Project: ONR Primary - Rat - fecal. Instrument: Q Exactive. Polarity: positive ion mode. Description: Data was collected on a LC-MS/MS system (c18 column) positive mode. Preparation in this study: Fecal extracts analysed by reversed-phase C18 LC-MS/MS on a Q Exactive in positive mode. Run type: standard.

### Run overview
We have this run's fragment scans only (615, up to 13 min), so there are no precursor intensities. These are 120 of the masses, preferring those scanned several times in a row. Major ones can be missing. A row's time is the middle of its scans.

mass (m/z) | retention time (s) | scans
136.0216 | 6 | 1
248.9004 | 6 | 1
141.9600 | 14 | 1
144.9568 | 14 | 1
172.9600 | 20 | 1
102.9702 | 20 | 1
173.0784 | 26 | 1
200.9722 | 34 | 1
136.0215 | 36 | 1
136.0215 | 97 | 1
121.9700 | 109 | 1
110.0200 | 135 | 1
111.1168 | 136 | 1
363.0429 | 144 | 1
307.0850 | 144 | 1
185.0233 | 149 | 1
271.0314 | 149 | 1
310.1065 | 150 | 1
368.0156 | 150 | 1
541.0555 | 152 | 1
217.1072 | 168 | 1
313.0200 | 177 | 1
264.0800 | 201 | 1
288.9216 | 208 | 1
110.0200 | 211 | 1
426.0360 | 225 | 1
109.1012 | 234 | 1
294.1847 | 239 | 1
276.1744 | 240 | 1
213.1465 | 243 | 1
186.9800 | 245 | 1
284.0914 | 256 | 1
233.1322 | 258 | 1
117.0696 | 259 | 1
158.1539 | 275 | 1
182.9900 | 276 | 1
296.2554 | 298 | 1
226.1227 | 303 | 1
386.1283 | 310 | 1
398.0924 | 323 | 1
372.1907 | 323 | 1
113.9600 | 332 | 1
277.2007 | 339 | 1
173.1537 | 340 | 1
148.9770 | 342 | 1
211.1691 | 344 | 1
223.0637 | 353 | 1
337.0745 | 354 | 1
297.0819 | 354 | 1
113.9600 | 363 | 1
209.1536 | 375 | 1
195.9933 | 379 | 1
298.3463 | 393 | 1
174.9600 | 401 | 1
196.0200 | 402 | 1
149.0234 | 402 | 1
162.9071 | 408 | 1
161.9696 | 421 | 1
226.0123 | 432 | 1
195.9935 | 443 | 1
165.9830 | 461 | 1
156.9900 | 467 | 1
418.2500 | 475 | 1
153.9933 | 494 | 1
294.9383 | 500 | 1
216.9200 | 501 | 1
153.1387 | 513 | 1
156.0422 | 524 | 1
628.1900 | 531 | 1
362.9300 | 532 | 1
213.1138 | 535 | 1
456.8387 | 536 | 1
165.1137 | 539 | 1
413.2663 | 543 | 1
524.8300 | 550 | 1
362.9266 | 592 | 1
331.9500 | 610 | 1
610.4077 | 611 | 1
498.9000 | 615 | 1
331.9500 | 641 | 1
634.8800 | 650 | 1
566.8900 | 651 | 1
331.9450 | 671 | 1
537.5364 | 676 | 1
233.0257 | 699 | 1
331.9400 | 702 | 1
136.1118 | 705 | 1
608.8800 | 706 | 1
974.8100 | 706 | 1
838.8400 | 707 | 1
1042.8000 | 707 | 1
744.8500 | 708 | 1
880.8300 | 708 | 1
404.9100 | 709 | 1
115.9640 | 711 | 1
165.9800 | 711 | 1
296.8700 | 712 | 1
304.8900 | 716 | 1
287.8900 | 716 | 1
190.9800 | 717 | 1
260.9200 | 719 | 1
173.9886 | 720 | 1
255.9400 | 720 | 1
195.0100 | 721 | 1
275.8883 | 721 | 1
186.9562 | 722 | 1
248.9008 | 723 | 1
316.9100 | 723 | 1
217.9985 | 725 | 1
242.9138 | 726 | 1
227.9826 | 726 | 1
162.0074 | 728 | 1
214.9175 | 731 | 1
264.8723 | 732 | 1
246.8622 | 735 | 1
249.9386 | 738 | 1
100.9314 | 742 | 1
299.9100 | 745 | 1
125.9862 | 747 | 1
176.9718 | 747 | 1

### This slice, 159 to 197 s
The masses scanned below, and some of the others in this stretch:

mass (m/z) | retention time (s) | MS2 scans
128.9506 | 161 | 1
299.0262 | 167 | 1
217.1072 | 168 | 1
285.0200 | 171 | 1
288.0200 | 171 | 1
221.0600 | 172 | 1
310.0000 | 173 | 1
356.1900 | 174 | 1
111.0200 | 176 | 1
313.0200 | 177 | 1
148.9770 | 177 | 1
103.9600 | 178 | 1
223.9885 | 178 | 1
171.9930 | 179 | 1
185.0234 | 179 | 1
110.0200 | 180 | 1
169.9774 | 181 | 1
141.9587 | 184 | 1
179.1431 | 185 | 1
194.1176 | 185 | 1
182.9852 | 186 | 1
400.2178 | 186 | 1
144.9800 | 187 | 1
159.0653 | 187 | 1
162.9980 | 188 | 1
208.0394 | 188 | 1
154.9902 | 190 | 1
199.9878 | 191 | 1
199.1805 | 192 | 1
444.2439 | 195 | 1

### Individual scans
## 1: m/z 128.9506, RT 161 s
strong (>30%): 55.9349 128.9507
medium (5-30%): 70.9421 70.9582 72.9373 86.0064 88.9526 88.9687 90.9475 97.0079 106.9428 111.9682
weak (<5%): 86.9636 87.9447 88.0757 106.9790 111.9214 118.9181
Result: Reads as inorganic or metal-containing ion. Estimated probability 0.80.

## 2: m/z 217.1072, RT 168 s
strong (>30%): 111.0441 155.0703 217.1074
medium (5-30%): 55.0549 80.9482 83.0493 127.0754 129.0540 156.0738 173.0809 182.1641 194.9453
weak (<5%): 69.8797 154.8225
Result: Likely formula C10H16O5 ([M+H]+, ion C10H17O5+). Estimated probability 0.79.
Peaks: 217.1074 C10H17O5+ precursor; 173.0809 C8H13O4+ (C2H4O lost); 155.0703 C8H11O3+ (C2H6O2 lost); 129.0540 C6H9O3+ (C4H8O2 lost); 127.0754 C7H11O2+ (C3H6O3 lost); 111.0441 C6H7O2+; 83.0493 C5H7O+; 55.0549 C4H7+

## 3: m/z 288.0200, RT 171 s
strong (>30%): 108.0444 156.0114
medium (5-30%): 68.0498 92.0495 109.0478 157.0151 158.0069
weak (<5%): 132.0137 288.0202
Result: Tentatively Cc1onc(NS(=O)(=O)c2ccc(N)cc2)c1Cl (C10H10ClN3O3S, [M+H]+). Estimated probability 0.67.
Ranked candidates for C10H10ClN3O3S [M+H]+: Cc1onc(NS(=O)(=O)c2ccc(N)cc2)c1Cl 67%; other 33%
Peaks: 288.0202 C10H11ClN3O3S+ precursor; 156.0114 C6H6NO2S+; 108.0444 C6H6NO+; 92.0495 C6H6N+; 68.0498 C4H6N+

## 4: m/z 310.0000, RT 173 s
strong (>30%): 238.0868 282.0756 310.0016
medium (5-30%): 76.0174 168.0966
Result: Comes out with scan 3, and together they fit one molecule, C10H10ClN3O3S, as [M+H]+ there and [M+Na]+ here. So this ion is probably C10H10ClN3NaO3S+.

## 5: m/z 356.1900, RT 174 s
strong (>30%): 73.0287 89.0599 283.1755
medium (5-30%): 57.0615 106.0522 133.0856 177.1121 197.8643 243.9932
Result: Likely formula C14H26O9 ([M+NH4]+, ion C14H30NO9+). Estimated probability 0.72.
Ranked candidates for C14H26O9 [M+NH4]+: O=C(O)CCOCCOCCOCCOCCOCCC(=O)O 34%; O=COCCOCCOCCOCCOCCOCCOC=O (in silico) 6%; other 60%
Peaks: 283.1755 C12H27O7+ (C2H3NO2 lost); 177.1121 C8H17O4+; 133.0856 C6H13O3+; 89.0599 C4H9O2+; 73.0287 C3H5O2+

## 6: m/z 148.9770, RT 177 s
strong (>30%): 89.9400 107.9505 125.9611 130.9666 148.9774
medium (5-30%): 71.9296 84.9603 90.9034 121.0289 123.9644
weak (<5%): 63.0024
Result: Reads as inorganic or metal-containing ion. Estimated probability 0.80.

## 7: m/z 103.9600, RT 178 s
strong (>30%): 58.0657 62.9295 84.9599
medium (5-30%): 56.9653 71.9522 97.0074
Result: Reads as inorganic or metal-containing ion. Estimated probability 0.80.

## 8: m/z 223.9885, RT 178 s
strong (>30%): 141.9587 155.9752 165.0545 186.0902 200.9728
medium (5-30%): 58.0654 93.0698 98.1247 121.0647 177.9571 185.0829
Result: Reads as inorganic or metal-containing ion. This scan alone may not settle the call. Estimated probability 0.78.

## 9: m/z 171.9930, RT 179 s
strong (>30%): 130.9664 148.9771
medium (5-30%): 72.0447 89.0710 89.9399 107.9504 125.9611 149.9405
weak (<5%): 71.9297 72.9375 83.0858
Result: Reads as inorganic or metal-containing ion. Estimated probability 0.80.

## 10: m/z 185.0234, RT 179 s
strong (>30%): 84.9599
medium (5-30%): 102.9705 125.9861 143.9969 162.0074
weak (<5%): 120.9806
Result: Likely calcium adduct ion: CaC5H9N2O3+. Estimated probability 0.93.

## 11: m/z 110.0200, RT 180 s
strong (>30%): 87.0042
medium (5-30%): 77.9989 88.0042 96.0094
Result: Reads as inorganic or metal-containing ion. This scan alone may not settle the call. Estimated probability 0.90.

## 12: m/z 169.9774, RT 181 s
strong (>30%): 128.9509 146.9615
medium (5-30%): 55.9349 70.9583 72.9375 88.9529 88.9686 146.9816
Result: Reads as inorganic or metal-containing ion. Estimated probability 0.80.

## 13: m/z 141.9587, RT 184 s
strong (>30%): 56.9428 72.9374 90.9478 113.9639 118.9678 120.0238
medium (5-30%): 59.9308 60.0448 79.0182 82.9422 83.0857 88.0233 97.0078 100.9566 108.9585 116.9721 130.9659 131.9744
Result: Reads as inorganic or metal-containing ion. Estimated probability 0.80.

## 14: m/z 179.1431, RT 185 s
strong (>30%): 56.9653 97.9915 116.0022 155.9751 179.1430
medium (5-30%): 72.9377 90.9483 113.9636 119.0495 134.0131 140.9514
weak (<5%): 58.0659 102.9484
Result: Best ion formula, uncertain: C12H19O+. This spectrum alone may not be enough to confirm it. Much of the strong signal is not assigned to this ion.

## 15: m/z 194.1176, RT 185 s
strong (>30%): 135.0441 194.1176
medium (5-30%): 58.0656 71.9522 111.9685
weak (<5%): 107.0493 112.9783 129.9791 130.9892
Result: Likely formula C11H16NO2 ([M]+, ion C11H16NO2+). Estimated probability 0.81.
Ranked candidates for C11H16NO2 [M]+: (4-carboxyphenyl)methyl-trimethylazanium, C[N+](C)(C)Cc1ccc(C(=O)O)cc1 48%; (3-carboxyphenyl)methyl-trimethylazanium, C[N+](C)(C)Cc1cccc(C(=O)O)c1 3%; other 49%
Peaks: 194.1176 C11H16NO2+ precursor; 135.0441 C8H7O2+ (C3H9N lost); 107.0493 C7H7O+ (C4H9NO lost); 58.0656 C3H8N+

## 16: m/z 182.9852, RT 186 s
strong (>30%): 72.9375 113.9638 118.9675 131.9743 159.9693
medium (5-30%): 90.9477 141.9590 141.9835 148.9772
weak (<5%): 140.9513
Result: Reads as inorganic or metal-containing ion. Estimated probability 0.80.

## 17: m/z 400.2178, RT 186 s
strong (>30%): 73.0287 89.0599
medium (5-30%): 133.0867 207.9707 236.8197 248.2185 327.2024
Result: Best ion formula, uncertain: C16H34NO10+. Estimated probability 0.65.
Ranked candidates for C16H30O10 [M+NH4]+: O=C(O)CCOCCOCCOCCOCCOCCOCCC(=O)O 38%; O=COCCOCCOCCOCCOCCOCCOCCOC=O (in silico) 3%; other 59%
Peaks: 327.2024 C14H31O8+ (C2H3NO2 lost); 133.0867 C6H13O3+; 89.0599 C4H9O2+; 73.0287 C3H5O2+

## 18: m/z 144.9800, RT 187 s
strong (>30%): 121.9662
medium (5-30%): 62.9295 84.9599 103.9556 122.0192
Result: Reads as inorganic or metal-containing ion. Estimated probability 0.80.

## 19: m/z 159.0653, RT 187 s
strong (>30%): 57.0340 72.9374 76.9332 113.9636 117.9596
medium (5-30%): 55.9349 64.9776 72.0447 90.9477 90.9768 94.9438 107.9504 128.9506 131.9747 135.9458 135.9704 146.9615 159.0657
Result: Best ion formula, uncertain: C7H11O4+. This scan alone may not settle the call. Much of the strong signal is not assigned to this ion.

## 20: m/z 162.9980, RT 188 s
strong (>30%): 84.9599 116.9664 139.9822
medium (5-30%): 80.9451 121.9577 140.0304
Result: Reads as inorganic or metal-containing ion. Estimated probability 0.80.

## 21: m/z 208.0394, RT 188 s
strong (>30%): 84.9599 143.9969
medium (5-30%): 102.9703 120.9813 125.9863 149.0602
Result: Likely calcium adduct ion: CaC7H10N3O2+. Estimated probability 0.80.

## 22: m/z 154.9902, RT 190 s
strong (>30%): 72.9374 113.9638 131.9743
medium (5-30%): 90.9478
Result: Reads as inorganic or metal-containing ion. Estimated probability 0.80.

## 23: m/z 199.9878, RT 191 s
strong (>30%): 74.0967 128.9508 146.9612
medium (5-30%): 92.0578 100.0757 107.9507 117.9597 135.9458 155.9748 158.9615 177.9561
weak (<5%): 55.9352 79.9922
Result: Reads as inorganic or metal-containing ion. Estimated probability 0.80.

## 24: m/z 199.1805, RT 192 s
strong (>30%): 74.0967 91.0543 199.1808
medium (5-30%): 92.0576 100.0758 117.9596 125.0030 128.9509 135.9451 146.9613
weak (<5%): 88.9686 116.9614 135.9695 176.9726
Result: Likely formula C11H22N2O ([M+H]+, ion C11H23N2O+). This scan alone may not settle the call. Estimated probability 0.89.
Ranked candidates for C11H22N2O [M+H]+: 3-cyclohexyl-1,1-diethylurea, CCN(CC)C(=O)NC1CCCCC1 31%; other 69%
Peaks: 199.1808 C11H23N2O+ precursor; 100.0758 C5H10NO+ (C6H13N lost); 91.0543 C7H7+; 74.0967 C4H12N+

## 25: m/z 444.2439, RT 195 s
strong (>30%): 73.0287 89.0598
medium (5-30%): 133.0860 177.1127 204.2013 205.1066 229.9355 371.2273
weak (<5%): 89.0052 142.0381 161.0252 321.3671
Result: Likely formula C18H34O11 ([M+NH4]+, ion C18H38NO11+). Estimated probability 0.80. Class: Carboxylic acids and derivatives.
Ranked candidates for C18H34O11 [M+NH4]+: O=C(O)CCOCCOCCOCCOCCOCCOCCOCCC(=O)O 15%; O=COCCOCCOCCOCCOCCOCCOCCOCCOC=O (in silico) 14%; other 71%
Peaks: 371.2273 C16H35O9+ (C2H3NO2 lost); 205.1066 C9H17O5+; 177.1127 C8H17O4+; 133.0860 C6H13O3+; 89.0598 C4H9O2+; 73.0287 C3H5O2+

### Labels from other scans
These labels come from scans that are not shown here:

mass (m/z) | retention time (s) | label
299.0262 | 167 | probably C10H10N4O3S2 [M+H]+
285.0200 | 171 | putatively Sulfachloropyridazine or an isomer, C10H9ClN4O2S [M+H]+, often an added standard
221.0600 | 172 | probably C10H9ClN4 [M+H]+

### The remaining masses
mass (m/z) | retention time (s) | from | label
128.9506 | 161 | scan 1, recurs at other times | probably an inorganic or metal-containing ion (perhaps background, or a peak's tail)
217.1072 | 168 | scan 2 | probably C10H16O5 [M+H]+
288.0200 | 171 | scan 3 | tentatively Cc1onc(NS(=O)(=O)c2ccc(N)cc2)c1Cl, C10H10ClN3O3S [M+H]+, often an added standard
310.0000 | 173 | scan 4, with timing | probably [M+Na]+ of the molecule that gives 288.0200 (tentatively Cc1onc(NS(=O)(=O)c2ccc(N)cc2)c1Cl), often an added standard
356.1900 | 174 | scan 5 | probably C14H26O9 [M+NH4]+
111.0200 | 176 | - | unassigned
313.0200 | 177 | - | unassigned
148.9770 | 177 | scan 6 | probably an inorganic or metal-containing ion
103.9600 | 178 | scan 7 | probably an inorganic or metal-containing ion
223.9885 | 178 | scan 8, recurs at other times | probably an inorganic or metal-containing ion (perhaps background, or a peak's tail)
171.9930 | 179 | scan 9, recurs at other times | probably an inorganic or metal-containing ion (perhaps background, or a peak's tail)
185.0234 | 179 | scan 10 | probably a calcium adduct ion
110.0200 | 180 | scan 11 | probably an inorganic or metal-containing ion
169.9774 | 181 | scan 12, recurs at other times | probably an inorganic or metal-containing ion (perhaps background, or a peak's tail)
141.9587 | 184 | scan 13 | probably an inorganic or metal-containing ion
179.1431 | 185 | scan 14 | tentatively C12H19O+ (the spectrum may be mixed)
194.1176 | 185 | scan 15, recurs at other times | probably C11H16NO2 [M]+ (perhaps background, or a peak's tail)
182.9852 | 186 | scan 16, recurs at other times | probably an inorganic or metal-containing ion (perhaps background, or a peak's tail)
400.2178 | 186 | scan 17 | tentatively C16H34NO10+
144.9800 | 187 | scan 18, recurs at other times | probably an inorganic or metal-containing ion (perhaps background, or a peak's tail)
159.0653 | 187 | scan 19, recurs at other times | tentatively C7H11O4+ (the spectrum may be mixed) (perhaps background, or a peak's tail)
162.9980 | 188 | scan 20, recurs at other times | probably an inorganic or metal-containing ion (perhaps background, or a peak's tail)
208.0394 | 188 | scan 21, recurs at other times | probably a calcium adduct ion (perhaps background, or a peak's tail)
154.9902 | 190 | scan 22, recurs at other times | probably an inorganic or metal-containing ion (perhaps background, or a peak's tail)
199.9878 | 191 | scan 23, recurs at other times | probably an inorganic or metal-containing ion (perhaps background, or a peak's tail)
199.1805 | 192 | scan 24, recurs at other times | probably C11H22N2O [M+H]+ (perhaps background, or a peak's tail)
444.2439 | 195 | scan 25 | probably C18H34O11 [M+NH4]+

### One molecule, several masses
- At 171 s, 2 masses probably come from one molecule, tentatively Cc1onc(NS(=O)(=O)c2ccc(N)cc2)c1Cl (C10H10ClN3O3S), often an added standard: 288.0200 [M+H]+ and 310.0000 [M+Na]+.